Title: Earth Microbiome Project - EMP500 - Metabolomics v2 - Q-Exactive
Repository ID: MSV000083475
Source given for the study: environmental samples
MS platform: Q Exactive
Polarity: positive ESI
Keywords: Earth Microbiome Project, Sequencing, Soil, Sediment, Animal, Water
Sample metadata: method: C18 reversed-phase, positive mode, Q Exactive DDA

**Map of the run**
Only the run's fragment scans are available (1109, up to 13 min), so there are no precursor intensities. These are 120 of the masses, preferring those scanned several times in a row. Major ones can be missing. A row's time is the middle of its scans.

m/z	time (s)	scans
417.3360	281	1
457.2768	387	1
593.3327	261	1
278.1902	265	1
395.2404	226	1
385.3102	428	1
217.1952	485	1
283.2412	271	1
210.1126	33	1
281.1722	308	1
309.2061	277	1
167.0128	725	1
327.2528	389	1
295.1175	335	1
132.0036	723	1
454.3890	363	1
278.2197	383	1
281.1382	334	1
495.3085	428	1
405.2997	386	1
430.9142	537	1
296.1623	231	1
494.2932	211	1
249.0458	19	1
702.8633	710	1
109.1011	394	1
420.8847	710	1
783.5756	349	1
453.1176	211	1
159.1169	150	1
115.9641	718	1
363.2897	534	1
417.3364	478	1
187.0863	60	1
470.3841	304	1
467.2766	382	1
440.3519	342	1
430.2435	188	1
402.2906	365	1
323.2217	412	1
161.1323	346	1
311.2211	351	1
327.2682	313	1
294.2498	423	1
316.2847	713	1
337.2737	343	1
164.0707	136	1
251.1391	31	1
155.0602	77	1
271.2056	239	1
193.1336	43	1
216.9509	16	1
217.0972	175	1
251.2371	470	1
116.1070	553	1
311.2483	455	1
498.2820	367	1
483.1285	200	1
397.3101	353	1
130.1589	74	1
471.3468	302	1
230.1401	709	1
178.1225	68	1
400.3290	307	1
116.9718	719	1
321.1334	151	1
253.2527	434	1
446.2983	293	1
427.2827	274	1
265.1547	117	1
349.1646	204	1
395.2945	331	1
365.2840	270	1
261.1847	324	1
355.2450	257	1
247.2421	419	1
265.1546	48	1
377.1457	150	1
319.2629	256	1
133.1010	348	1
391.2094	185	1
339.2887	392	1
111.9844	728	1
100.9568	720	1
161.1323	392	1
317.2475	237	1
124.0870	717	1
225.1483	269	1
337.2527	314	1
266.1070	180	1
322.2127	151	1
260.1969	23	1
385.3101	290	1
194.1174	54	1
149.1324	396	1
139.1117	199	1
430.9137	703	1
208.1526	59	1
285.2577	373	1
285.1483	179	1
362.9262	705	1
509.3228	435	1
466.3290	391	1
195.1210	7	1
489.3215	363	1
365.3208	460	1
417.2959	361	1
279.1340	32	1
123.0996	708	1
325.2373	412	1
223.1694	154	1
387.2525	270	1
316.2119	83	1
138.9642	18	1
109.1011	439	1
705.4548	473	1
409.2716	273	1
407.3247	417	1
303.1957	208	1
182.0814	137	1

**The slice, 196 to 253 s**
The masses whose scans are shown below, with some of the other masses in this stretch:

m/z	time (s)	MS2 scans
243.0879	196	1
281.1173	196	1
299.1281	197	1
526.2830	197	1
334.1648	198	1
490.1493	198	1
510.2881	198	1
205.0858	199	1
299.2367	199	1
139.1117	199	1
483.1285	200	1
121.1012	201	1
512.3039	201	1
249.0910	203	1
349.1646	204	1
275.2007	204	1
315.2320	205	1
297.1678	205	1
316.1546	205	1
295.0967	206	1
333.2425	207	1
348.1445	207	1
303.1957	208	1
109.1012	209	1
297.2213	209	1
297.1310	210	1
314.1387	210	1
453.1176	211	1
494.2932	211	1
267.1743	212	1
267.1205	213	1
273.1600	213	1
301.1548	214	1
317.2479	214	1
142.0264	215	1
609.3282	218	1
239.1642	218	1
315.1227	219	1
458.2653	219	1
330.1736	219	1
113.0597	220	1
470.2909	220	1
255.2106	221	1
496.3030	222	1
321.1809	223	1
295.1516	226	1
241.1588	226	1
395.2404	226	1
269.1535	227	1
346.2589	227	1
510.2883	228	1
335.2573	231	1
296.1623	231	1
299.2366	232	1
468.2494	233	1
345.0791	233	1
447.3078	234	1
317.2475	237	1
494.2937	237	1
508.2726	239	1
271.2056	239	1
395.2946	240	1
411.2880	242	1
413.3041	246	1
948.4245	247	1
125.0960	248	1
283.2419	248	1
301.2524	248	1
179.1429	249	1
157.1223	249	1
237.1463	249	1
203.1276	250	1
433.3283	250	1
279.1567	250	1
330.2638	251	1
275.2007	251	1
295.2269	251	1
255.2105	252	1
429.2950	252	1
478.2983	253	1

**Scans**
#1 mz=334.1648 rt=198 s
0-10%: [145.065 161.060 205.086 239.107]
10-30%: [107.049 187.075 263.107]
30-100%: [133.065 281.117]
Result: Ion formula C18H24NO5+; adduct and structure open. (p = 1.00).
Peak formulas, by exact mass: 107.049 C7H7O+ | 133.065 C9H9O+ | 145.065 C10H9O+ (loss of C8H15NO4) | 161.060 C10H9O2+ (loss of C8H15NO3) | 187.075 C12H11O2+ (loss of C6H13NO3) | 205.086 C12H13O3+ (loss of C6H11NO2) | 239.107 C16H15O2+ | 263.107 C18H15O2+ | 281.117 C18H17O3+ (loss of 2 H2O + NH3)

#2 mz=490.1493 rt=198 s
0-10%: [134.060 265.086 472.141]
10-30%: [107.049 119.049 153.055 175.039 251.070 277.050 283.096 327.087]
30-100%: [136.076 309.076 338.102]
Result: Ion formula C27H24NO8+; adduct and structure open. (p = 0.91).
Peak formulas, by exact mass: 107.049 C7H7O+ | 119.049 C8H7O+ | 134.060 C8H8NO+ | 136.076 C8H10NO+ | 153.055 C8H9O3+ | 175.039 C10H7O3+ | 251.070 C16H11O3+ | 265.086 C17H13O3+ | 277.050 C17H9O4+ | 283.096 C17H15O4+ | 309.076 C18H13O5+ (loss of C9H11NO3) | 327.087 C18H15O6+ (loss of C9H9NO2) | 338.102 C19H16NO5+ (loss of C8H8O3)

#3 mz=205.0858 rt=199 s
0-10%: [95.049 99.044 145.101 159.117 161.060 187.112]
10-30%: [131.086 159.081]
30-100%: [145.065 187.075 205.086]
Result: Ion formula C12H13O3+; adduct and structure open. (p = 1.00).
Peak formulas, by exact mass: 131.086 C10H11+ (loss of C2H2O3) | 145.065 C10H9O+ (loss of C2H4O2) | 159.081 C11H11O+ (loss of CH2O2) | 187.075 C12H11O2+ (loss of H2O) | 205.086 precursor

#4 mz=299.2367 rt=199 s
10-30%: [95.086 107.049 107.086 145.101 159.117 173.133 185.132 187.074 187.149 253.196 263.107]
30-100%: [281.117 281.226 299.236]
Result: Ion formula C21H31O+; adduct and structure open. (p = 1.00). Likely class: Steroids and steroid derivatives.
Peak formulas, by exact mass: 95.086 C7H11+ | 107.049 C7H7O+ (loss of C14H24) | 107.086 C8H11+ (loss of C13H20O) | 145.101 C11H13+ (loss of C10H18O) | 159.117 C12H15+ (loss of C9H16O) | 173.133 C13H17+ (loss of C8H14O) | 185.132 C14H17+ (loss of C7H14O) | 253.196 C19H25+ (loss of C2H6O) | 281.226 C21H29+ (loss of H2O) | 299.236 precursor
Chance of each structure: 5beta-pregnan-3,20-dione, CC(=O)C1CCC2C3CCC4CC(=O)CCC4(C)C3CCC12C as [M+H-H2O]+ (43%) | CC(=O)C1CCC2C3C=CC4=CCCCC4(C)C3CCC12C as [M+H]+ (11%) | none of these (46%)

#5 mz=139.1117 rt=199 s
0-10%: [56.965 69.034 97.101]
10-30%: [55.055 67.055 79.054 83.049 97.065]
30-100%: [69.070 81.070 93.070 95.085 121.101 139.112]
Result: Ion formula C9H15O+; adduct and structure open. (p = 1.00).
Peak formulas, by exact mass: 55.055 C4H7+ (loss of C5H8O) | 67.055 C5H7+ (loss of C4H8O) | 69.034 C4H5O+ (loss of C5H10) | 69.070 C5H9+ (loss of C4H6O) | 79.054 C6H7+ (loss of C3H8O) | 81.070 C6H9+ (loss of C3H6O) | 83.049 C5H7O+ (loss of C4H8) | 93.070 C7H9+ (loss of C2H6O) | 95.085 C7H11+ (loss of C2H4O) | 97.065 C6H9O+ (loss of C3H6) | 97.101 C7H13+ (loss of C2H2O) | 139.112 precursor

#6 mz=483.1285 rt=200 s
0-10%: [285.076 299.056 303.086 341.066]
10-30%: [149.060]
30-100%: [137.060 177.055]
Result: Ion C25H23O10+, likely [M+H]+ of C25H22O10; structure open. (p = 0.96).
Peak formulas, by exact mass: 137.060 C8H9O2+ | 149.060 C9H9O2+ | 177.055 C10H9O3+ | 285.076 C16H13O5+ (loss of C9H10O5) | 303.086 C16H15O6+ (loss of C9H8O4) | 341.066 C18H13O7+ (loss of C7H10O3)

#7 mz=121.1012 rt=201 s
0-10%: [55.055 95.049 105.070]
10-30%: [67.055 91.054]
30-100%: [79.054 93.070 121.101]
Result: Ion formula C9H13+; adduct and structure open. (p = 1.00).
Peak formulas, by exact mass: 55.055 C4H7+ (loss of C5H6) | 67.055 C5H7+ (loss of C4H6) | 79.054 C6H7+ (loss of C3H6) | 91.054 C7H7+ (loss of C2H6) | 93.070 C7H9+ (loss of C2H4) | 105.070 C8H9+ (loss of CH4)

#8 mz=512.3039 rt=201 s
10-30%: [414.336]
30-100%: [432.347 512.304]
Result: Ion formula C27H46NO6S+; adduct and structure open. (p = 0.94). Likely class: Steroids and steroid derivatives.
Peak formulas, by exact mass: 414.336 C27H44NO2+ (loss of H2O4S) | 432.347 C27H46NO3+ (loss of SO3) | 512.304 precursor

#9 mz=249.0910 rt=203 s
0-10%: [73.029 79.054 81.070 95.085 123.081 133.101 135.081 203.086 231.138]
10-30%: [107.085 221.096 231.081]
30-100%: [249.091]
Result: Ion formula C17H13O2+; adduct and structure open. (p = 0.99).
Peak formulas, by exact mass: 73.029 C3H5O2+ (loss of C14H8) | 79.054 C6H7+ (loss of C11H6O2) | 203.086 C16H11+ (loss of CH2O2) | 221.096 C16H13O+ (loss of CO) | 231.081 C17H11O+ (loss of H2O) | 249.091 precursor

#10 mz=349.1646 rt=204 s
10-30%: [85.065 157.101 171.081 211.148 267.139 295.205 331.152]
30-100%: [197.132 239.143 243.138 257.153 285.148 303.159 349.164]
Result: Ion C19H25O6+, likely [M+H]+ of C19H24O6; structure open. (p = 0.86).
Peak formulas, by exact mass: 85.065 C5H9O+ | 157.101 C12H13+ (loss of C7H12O6) | 171.081 C12H11O+ (loss of C7H14O5) | 197.132 C15H17+ (loss of C4H8O6) | 211.148 C16H19+ (loss of C3H6O6) | 239.143 C17H19O+ (loss of C2H6O5) | 243.138 C16H19O2+ (loss of C3H6O4) | 257.153 C17H21O2+ (loss of C2H4O4) | 267.139 C18H19O2+ | 285.148 C18H21O3+ (loss of CH2O2 + H2O) | 303.159 C18H23O4+ (loss of CH2O2) | 349.164 precursor

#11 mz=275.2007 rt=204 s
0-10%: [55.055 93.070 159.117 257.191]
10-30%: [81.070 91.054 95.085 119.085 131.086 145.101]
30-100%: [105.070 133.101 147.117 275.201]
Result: Ion formula C18H27O2+; adduct and structure open. (p = 1.00). Likely class: Fatty Acyls.
Peak formulas, by exact mass: 55.055 C4H7+ | 81.070 C6H9+ (loss of C12H18O2) | 91.054 C7H7+ (loss of C11H20O2) | 93.070 C7H9+ (loss of C11H18O2) | 95.085 C7H11+ (loss of C11H16O2) | 105.070 C8H9+ (loss of C10H18O2) | 119.085 C9H11+ (loss of C9H16O2) | 131.086 C10H11+ (loss of C8H16O2) | 133.101 C10H13+ (loss of C8H14O2) | 145.101 C11H13+ (loss of C7H14O2) | 147.117 C11H15+ (loss of C7H12O2) | 159.117 C12H15+ (loss of C6H12O2) | 257.191 C18H25O+ (loss of H2O) | 275.201 precursor

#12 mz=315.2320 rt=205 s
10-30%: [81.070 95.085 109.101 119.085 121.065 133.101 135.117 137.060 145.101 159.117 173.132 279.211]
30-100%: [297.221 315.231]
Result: Ion formula C21H31O2+; adduct and structure open. (p = 1.00). Likely class: Steroids and steroid derivatives.
Peak formulas, by exact mass: 81.070 C6H9+ | 95.085 C7H11+ | 109.101 C8H13+ | 119.085 C9H11+ (loss of C12H20O2) | 121.065 C8H9O+ (loss of C13H22O) | 133.101 C10H13+ (loss of C11H18O2) | 135.117 C10H15+ (loss of C11H16O2) | 137.060 C8H9O2+ (loss of C13H22) | 145.101 C11H13+ (loss of C10H18O2) | 159.117 C12H15+ (loss of C9H16O2) | 173.132 C13H17+ (loss of C8H14O2) | 279.211 C21H27+ (loss of 2 H2O) | 297.221 C21H29O+ (loss of H2O) | 315.231 precursor

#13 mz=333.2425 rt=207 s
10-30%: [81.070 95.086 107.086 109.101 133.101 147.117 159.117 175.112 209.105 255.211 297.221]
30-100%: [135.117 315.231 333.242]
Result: Ion C21H33O3+, likely [M+H]+ of C21H32O3; structure open. (p = 0.85). Likely class: Steroids and steroid derivatives.
Peak formulas, by exact mass: 81.070 C6H9+ | 95.086 C7H11+ | 107.086 C8H11+ | 109.101 C8H13+ | 133.101 C10H13+ | 135.117 C10H15+ (loss of C11H18O3) | 147.117 C11H15+ (loss of C10H18O3) | 159.117 C12H15+ (loss of C9H18O3) | 175.112 C12H15O+ (loss of C9H18O2) | 255.211 C19H27+ (loss of C2H6O3) | 297.221 C21H29O+ (loss of 2 H2O) | 315.231 C21H31O2+ (loss of H2O) | 333.242 precursor

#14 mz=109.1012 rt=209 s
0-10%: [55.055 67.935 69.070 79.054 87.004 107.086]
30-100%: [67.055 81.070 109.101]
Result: Ion formula C8H13+; adduct and structure open. Possibly formed in the source. (p = 1.00).
Peak formulas, by exact mass: 55.055 C4H7+ (loss of C4H6) | 67.055 C5H7+ (loss of C3H6) | 79.054 C6H7+ (loss of C2H6) | 81.070 C6H9+ (loss of C2H4) | 109.101 precursor

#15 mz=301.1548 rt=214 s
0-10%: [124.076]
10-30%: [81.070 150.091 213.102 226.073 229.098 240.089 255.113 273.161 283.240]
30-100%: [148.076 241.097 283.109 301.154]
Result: Best ion formula, uncertain: C17H21N2O3+. (p = 0.66).
Peak formulas, by exact mass: 81.070 C6H9+ | 124.076 C7H10NO+ (loss of C10H11NO2) | 148.076 C9H10NO+ (loss of C8H11NO2) | 150.091 C9H12NO+ (loss of C8H9NO2) | 213.102 C13H13N2O+ (loss of C4H8O2) | 226.073 C13H10N2O2+• | 229.098 C13H13N2O2+ (loss of C4H8O) | 240.089 C14H12N2O2+• | 241.097 C14H13N2O2+ (loss of C3H8O) | 255.113 C15H15N2O2+ (loss of C2H6O) | 301.154 precursor

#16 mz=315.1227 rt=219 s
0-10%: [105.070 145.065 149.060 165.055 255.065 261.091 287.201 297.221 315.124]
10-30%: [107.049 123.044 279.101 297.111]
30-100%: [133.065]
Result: Ion C18H19O5+, likely [M+H]+ of C18H18O5; structure open. (p = 0.96). Likely class: Furanoid lignans.
Peak formulas, by exact mass: 105.070 C8H9+ | 107.049 C7H7O+ | 123.044 C7H7O2+ (loss of C11H12O3) | 133.065 C9H9O+ (loss of C9H10O4) | 145.065 C10H9O+ (loss of C8H10O4) | 149.060 C9H9O2+ (loss of C9H10O3) | 165.055 C9H9O3+ (loss of C9H10O2) | 255.065 C15H11O4+ (loss of C3H8O) | 279.101 C18H15O3+ (loss of 2 H2O) | 297.111 C18H17O4+ (loss of H2O) | 315.124 precursor
Chance of each structure for C18H18O5 [M+H]+: 5-Hydroxyenterolactone, O=C1OCC(Cc2cccc(O)c2)C1Cc1cc(O)cc(O)c1 (26%) | 4'-Hydroxyenterolactone, O=C1OCC(Cc2ccc(O)c(O)c2)C1Cc1cccc(O)c1 (10%) | 4-Hydroxyenterolactone, O=C1OCC(Cc2cccc(O)c2)C1Cc1ccc(O)c(O)c1 (8%) | 6'-Hydroxyenterolactone, O=C1OCC(Cc2cc(O)ccc2O)C1Cc1cccc(O)c1 (4%) | 6-Hydroxyenterolactone, O=C1OCC(Cc2cccc(O)c2)C1Cc1cc(O)ccc1O (4%) | none of these (48%)

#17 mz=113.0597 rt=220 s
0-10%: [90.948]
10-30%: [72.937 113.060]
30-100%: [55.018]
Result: Ion formula C6H9O2+; adduct and structure open. A better scan would help confirm this. (p = 0.97).
Peak formulas, by exact mass: 55.018 C3H3O+ (loss of C3H6O) | 113.060 precursor
Chance of each structure for C6H10O3 [M+H-H2O]+: 2-hydroxypropyl prop-2-enoate, C=CC(=O)OCC(C)O (8%) | 3-hydroxypropyl prop-2-enoate, C=CC(=O)OCCCO (3%) | none of these (89%)

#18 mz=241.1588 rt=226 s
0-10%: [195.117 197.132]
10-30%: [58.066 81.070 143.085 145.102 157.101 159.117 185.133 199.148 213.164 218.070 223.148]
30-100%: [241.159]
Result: Best ion formula, uncertain: C17H21O+. The call may need more than this one scan. (p = 0.66).
Peak formulas, by exact mass: 81.070 C6H9+ (loss of C11H12O) | 143.085 C11H11+ (loss of C6H10O) | 145.102 C11H13+ (loss of C6H8O) | 157.101 C12H13+ (loss of C5H8O) | 159.117 C12H15+ (loss of C5H6O) | 185.133 C14H17+ (loss of C3H4O) | 195.117 C15H15+ (loss of C2H6O) | 197.132 C15H17+ (loss of C2H4O) | 199.148 C15H19+ (loss of C2H2O) | 213.164 C16H21+ (loss of CO) | 223.148 C17H19+ (loss of H2O) | 241.159 precursor

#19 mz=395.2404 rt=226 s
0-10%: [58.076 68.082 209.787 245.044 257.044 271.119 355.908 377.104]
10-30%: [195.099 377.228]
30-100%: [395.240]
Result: Best ion formula, uncertain: C20H36NaO6+.

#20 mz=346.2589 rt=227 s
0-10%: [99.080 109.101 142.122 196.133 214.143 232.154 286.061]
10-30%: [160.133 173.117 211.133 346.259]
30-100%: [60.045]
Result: Best ion formula, uncertain: C18H36NO5+. A better scan would help confirm this. (p = 0.81).
Peak formulas, by exact mass: 60.045 C2H6NO+ | 142.122 C8H16NO+ | 160.133 C8H18NO2+ (loss of C10H18O3) | 173.117 C9H17O3+ (loss of C9H19NO2) | 214.143 C11H20NO3+ (loss of C7H16O2) | 232.154 C11H22NO4+ (loss of C7H14O) | 346.259 precursor

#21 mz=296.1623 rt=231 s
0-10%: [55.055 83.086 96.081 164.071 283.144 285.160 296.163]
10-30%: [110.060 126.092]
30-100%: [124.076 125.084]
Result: Candidate ion formulas, none certain: C12H27NO5P+, score 0.58. The first would be C12H26NO5P as [M+H]+. Under C12H27NO5P+: assigned ions: 164.071 C9H10NO2+, 126.092 C7H12NO+, 124.076 C7H10NO+, 110.060 C6H8NO+, 96.081 C6H10N+, 83.086 C6H11+.

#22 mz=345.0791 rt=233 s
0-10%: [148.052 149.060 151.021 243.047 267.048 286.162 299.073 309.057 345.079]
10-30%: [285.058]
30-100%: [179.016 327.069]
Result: Best ion formula, uncertain: C18H17O5S+. (p = 0.79).
Peak formulas, by exact mass: 149.060 C9H9O2+ (loss of C9H8O3S) | 151.021 C8H7OS+ (loss of C10H10O4) | 179.016 C9H7O2S+ (loss of C9H10O3) | 285.058 C16H13O3S+ (loss of C2H4O2) | 299.073 C17H15O3S+ (loss of CH2O2) | 309.057 C18H13O3S+ (loss of 2 H2O) | 327.069 C18H15O4S+ (loss of H2O) | 345.079 precursor

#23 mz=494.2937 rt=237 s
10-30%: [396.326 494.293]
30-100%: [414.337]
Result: Ion C27H44NO5S+, likely [M+H]+ of C27H43NO5S; structure open. (p = 0.76).
Peak formulas, by exact mass: 396.326 C27H42NO+ (loss of H2O4S) | 414.337 C27H44NO2+ (loss of SO3) | 494.293 precursor
Chance of each structure for C27H43NO5S [M+H]+: CC1CCC2C(C)C3CCC4C(CC5C4CC(=O)C4CC(OS(=O)(=O)O)CCC45C)C3CN2C1 (in silico) (10%) | CC1CCC2C(C)C3CCC4C(CC5C4CC(OS(=O)(=O)O)C4CC(=O)CCC45C)C3CN2C1 (in silico) (3%) | none of these (87%)

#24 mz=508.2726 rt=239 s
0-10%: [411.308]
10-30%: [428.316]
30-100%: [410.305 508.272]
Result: Best ion formula, uncertain: C27H42NO6S+. (p = 0.65). Likely class: Steroids and steroid derivatives.
Peak formulas, by exact mass: 410.305 C27H40NO2+ (loss of H2O4S) | 428.316 C27H42NO3+ (loss of SO3) | 508.272 precursor

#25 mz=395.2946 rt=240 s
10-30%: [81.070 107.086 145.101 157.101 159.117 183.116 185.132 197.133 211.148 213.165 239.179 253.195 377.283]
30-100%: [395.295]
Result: Ion C27H39O2+, likely [M+H-2H2O]+ of C27H42O4; structure open. (p = 0.84). Likely class: Steroids and steroid derivatives.
Peak formulas, by exact mass: 81.070 C6H9+ | 107.086 C8H11+ | 145.101 C11H13+ | 157.101 C12H13+ | 159.117 C12H15+ | 183.116 C14H15+ | 185.132 C14H17+ | 197.133 C15H17+ (loss of C12H22O2) | 211.148 C16H19+ (loss of C11H20O2) | 213.165 C16H21+ (loss of C11H18O2) | 239.179 C18H23+ (loss of C9H16O2) | 253.195 C19H25+ (loss of C8H14O2) | 377.283 C27H37O+ (loss of H2O) | 395.295 precursor

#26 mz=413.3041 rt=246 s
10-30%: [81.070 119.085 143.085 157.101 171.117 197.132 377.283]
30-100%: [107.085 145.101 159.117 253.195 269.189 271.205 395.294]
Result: Ion formula C27H41O3+; adduct and structure open. (p = 0.99). Likely class: Steroids and steroid derivatives.
Peak formulas, by exact mass: 81.070 C6H9+ | 107.085 C8H11+ | 119.085 C9H11+ | 143.085 C11H11+ | 145.101 C11H13+ | 157.101 C12H13+ | 159.117 C12H15+ | 171.117 C13H15+ | 197.132 C15H17+ | 253.195 C19H25+ (loss of C8H16O3) | 269.189 C19H25O+ (loss of C8H16O2) | 271.205 C19H27O+ (loss of C8H14O2) | 377.283 C27H37O+ (loss of 2 H2O) | 395.294 C27H39O2+ (loss of H2O)

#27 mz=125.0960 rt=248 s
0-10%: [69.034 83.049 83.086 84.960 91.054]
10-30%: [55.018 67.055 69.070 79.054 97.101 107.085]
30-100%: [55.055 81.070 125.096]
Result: Ion formula C8H13O+; adduct and structure open. (p = 1.00).
Peak formulas, by exact mass: 55.018 C3H3O+ (loss of C5H10) | 55.055 C4H7+ (loss of C4H6O) | 67.055 C5H7+ (loss of C3H6O) | 69.034 C4H5O+ (loss of C4H8) | 69.070 C5H9+ (loss of C3H4O) | 79.054 C6H7+ (loss of C2H6O) | 81.070 C6H9+ (loss of C2H4O) | 83.049 C5H7O+ (loss of C3H6) | 83.086 C6H11+ (loss of C2H2O) | 91.054 C7H7+ | 97.101 C7H13+ (loss of CO) | 107.085 C8H11+ (loss of H2O) | 125.096 precursor

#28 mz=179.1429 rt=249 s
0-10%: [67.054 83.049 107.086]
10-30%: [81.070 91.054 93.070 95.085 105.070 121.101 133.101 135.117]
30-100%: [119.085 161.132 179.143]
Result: Ion formula C12H19O+; adduct and structure open. (p = 1.00).
Peak formulas, by exact mass: 67.054 C5H7+ (loss of C7H12O) | 81.070 C6H9+ (loss of C6H10O) | 83.049 C5H7O+ (loss of C7H12) | 91.054 C7H7+ (loss of C5H12O) | 93.070 C7H9+ (loss of C5H10O) | 95.085 C7H11+ (loss of C5H8O) | 105.070 C8H9+ (loss of C4H10O) | 107.086 C8H11+ (loss of C4H8O) | 119.085 C9H11+ (loss of C3H8O) | 133.101 C10H13+ (loss of C2H6O) | 135.117 C10H15+ (loss of C2H4O) | 161.132 C12H17+ (loss of H2O) | 179.143 precursor
Chance of each structure for C12H18O [M+H]+: 2-(cyclohexen-1-yl)cyclohexan-1-one, O=C1CCCCC1C1=CCCCC1 (11%) | none of these (89%)

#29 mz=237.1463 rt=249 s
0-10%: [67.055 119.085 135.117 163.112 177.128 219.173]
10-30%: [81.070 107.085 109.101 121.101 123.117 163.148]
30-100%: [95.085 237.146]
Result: Ion C12H22NaO3+, likely [M+Na]+ of C12H22O3; structure open. (p = 0.76).
Peak formulas, by exact mass: 67.055 C5H7+ (loss of C7H15NaO3) | 81.070 C6H9+ (loss of C6H13NaO3) | 95.085 C7H11+ (loss of C5H11NaO3) | 107.085 C8H11+ | 109.101 C8H13+ (loss of C4H9NaO3) | 119.085 C9H11+ | 123.117 C9H15+ (loss of C3H7NaO3) | 135.117 C10H15+ | 163.112 C11H15O+ | 163.148 C12H19+ | 177.128 C12H17O+ | 237.146 precursor

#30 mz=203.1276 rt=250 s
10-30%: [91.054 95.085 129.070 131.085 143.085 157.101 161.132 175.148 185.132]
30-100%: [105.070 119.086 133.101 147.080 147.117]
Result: Ion C10H19O4+, likely [M+H]+ of C10H18O4; structure open.

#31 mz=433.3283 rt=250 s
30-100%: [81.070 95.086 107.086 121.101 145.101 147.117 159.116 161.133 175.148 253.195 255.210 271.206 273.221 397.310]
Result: Low-mass fragments fit 161.133 C12H17+, 159.116 C12H15+, 147.117 C11H15+, 145.101 C11H13+, 107.086 C8H11+, 95.086 C7H11+, 81.070 C6H9+.

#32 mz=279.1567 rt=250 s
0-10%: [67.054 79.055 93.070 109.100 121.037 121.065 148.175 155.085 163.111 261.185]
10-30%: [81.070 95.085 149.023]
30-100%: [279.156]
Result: Best ion formula, uncertain: C14H24NaO4+. Another ion of the same compound would help confirm this. (p = 0.89).
Peak formulas, by exact mass: 67.054 C5H7+ | 79.055 C6H7+ | 81.070 C6H9+ (loss of C8H15NaO4) | 93.070 C7H9+ (loss of C7H15NaO4) | 95.085 C7H11+ (loss of C7H13NaO4) | 109.100 C8H13+ (loss of C6H11NaO4) | 121.065 C8H9O+ | 155.085 C12H11+ | 163.111 C11H15O+ | 279.156 precursor

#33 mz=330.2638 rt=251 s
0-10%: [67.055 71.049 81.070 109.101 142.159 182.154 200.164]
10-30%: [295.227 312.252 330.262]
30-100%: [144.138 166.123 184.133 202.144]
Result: Ion formula C18H36NO4+; adduct and structure open. (p = 0.98).
Peak formulas, by exact mass: 71.049 C4H7O+ | 81.070 C6H9+ | 109.101 C8H13+ | 142.159 C9H20N+ (loss of C9H16O4) | 144.138 C8H18NO+ (loss of C10H18O3) | 166.123 C10H16NO+ | 182.154 C11H20NO+ (loss of C7H16O3) | 184.133 C10H18NO2+ (loss of C8H18O2) | 200.164 C11H22NO2+ (loss of C7H14O2) | 202.144 C10H20NO3+ (loss of C8H16O) | 295.227 C18H31O3+ (loss of H2O + NH3) | 312.252 C18H34NO3+ (loss of H2O) | 330.262 precursor

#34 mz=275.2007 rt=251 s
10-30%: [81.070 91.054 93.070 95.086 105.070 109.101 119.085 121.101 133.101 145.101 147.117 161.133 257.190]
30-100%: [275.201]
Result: Ion formula C18H27O2+; adduct and structure open. (p = 1.00). Likely class: Fatty Acyls.
Peak formulas, by exact mass: 81.070 C6H9+ (loss of C12H18O2) | 91.054 C7H7+ (loss of C11H20O2) | 93.070 C7H9+ (loss of C11H18O2) | 95.086 C7H11+ (loss of C11H16O2) | 105.070 C8H9+ (loss of C10H18O2) | 109.101 C8H13+ (loss of C10H14O2) | 119.085 C9H11+ (loss of C9H16O2) | 133.101 C10H13+ (loss of C8H14O2) | 145.101 C11H13+ (loss of C7H14O2) | 147.117 C11H15+ (loss of C7H12O2) | 161.133 C12H17+ (loss of C6H10O2) | 257.190 C18H25O+ (loss of H2O) | 275.201 precursor

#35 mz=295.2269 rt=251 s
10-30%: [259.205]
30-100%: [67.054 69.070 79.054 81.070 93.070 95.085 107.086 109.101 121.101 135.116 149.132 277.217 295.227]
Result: Ion formula C18H31O3+; adduct and structure open. (p = 1.00).
Peak formulas, by exact mass: 67.054 C5H7+ | 69.070 C5H9+ | 79.054 C6H7+ | 81.070 C6H9+ | 93.070 C7H9+ | 95.085 C7H11+ | 107.086 C8H11+ (loss of C10H20O3) | 109.101 C8H13+ (loss of C10H18O3) | 135.116 C10H15+ (loss of C8H16O3) | 149.132 C11H17+ (loss of C7H14O3) | 259.205 C18H27O+ (loss of 2 H2O) | 277.217 C18H29O2+ (loss of H2O) | 295.227 precursor

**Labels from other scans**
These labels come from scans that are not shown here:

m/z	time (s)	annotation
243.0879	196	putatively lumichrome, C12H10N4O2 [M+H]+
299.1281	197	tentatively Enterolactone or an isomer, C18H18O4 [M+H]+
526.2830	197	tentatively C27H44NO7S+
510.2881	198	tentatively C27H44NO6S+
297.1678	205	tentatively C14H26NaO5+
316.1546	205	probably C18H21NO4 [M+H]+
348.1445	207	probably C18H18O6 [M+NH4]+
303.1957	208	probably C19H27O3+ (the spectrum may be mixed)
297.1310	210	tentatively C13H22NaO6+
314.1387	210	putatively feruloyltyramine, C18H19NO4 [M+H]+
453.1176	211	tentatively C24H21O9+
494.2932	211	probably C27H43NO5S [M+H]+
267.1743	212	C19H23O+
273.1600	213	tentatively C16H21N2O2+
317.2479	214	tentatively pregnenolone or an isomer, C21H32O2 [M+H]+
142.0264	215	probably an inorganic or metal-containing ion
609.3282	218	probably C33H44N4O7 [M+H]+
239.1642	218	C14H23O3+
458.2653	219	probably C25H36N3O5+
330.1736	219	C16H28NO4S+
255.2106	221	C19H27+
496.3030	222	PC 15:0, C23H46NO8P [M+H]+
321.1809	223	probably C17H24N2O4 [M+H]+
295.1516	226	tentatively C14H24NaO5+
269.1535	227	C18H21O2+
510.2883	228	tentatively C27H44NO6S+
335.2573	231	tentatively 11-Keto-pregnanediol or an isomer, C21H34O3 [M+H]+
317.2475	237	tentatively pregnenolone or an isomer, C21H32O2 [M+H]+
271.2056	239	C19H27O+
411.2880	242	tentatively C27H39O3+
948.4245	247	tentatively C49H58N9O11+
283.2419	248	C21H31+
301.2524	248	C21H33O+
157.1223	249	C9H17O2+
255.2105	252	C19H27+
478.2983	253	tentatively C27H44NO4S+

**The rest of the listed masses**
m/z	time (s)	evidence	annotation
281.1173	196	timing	probably [M+H-H2O]+ of the molecule that gives 299.1281 (tentatively Enterolactone or an isomer)
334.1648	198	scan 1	C18H24NO5+
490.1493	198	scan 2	C27H24NO8+
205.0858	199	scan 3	C12H13O3+
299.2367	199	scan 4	C21H31O+
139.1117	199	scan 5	C9H15O+
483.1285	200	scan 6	probably C25H22O10 [M+H]+
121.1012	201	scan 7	C9H13+
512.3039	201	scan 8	C27H46NO6S+
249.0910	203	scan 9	C17H13O2+
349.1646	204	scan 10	probably C19H24O6 [M+H]+
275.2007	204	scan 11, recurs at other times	C18H27O2+ (perhaps background, or a peak's tail)
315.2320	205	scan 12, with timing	probably [M+H-H2O]+ of the molecule that gives 333.2425 (C21H32O3)
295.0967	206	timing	probably [M+H-2H2O]+ of the molecule that gives 348.1445 (C18H18O6)
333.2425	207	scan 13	probably C21H32O3 [M+H]+
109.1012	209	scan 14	C8H13+
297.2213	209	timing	probably [M+H-2H2O]+ of the molecule that gives 333.2425 (C21H32O3)
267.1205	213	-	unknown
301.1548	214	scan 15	tentatively C17H21N2O3+
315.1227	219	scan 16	probably C18H18O5 [M+H]+
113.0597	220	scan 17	probably C6H9O2+
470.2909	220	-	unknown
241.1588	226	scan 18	tentatively C17H21O+
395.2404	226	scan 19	tentatively C20H36NaO6+
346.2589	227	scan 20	tentatively C18H36NO5+
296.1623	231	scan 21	unknown
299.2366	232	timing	probably [M+H-H2O]+ of the molecule that gives 317.2475 (tentatively pregnenolone or an isomer)
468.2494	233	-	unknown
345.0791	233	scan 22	tentatively C18H17O5S+
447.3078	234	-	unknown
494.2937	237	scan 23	probably C27H43NO5S [M+H]+
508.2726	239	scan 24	tentatively C27H42NO6S+
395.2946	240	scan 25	probably C27H42O4 [M+H-2H2O]+
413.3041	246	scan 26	C27H41O3+
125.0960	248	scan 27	C8H13O+
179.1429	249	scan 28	C12H19O+
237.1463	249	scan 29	probably C12H22O3 [M+Na]+
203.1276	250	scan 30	probably C10H18O4 [M+H]+
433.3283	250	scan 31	unknown
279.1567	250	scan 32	tentatively C14H24NaO4+
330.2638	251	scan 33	C18H36NO4+
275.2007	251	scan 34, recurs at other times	C18H27O2+ (perhaps background, or a peak's tail)
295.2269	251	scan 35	C18H31O3+
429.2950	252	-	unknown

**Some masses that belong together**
- At 197 s, 2 masses probably come from one molecule, tentatively Enterolactone or an isomer (C18H18O4): 299.1281 [M+H]+ and 281.1173 [M+H-H2O]+.
- At 207 s, 3 masses probably come from one molecule, C21H32O3: 333.2425 [M+H]+, 315.2320 [M+H-H2O]+ and 297.2213 [M+H-2H2O]+.
- At 207 s, 2 masses probably come from one molecule, C18H18O6: 348.1445 [M+NH4]+ and 295.0967 [M+H-2H2O]+.
- At 237 s, 2 masses probably come from one molecule, tentatively pregnenolone or an isomer (C21H32O2): 317.2475 [M+H]+ and 299.2366 [M+H-H2O]+.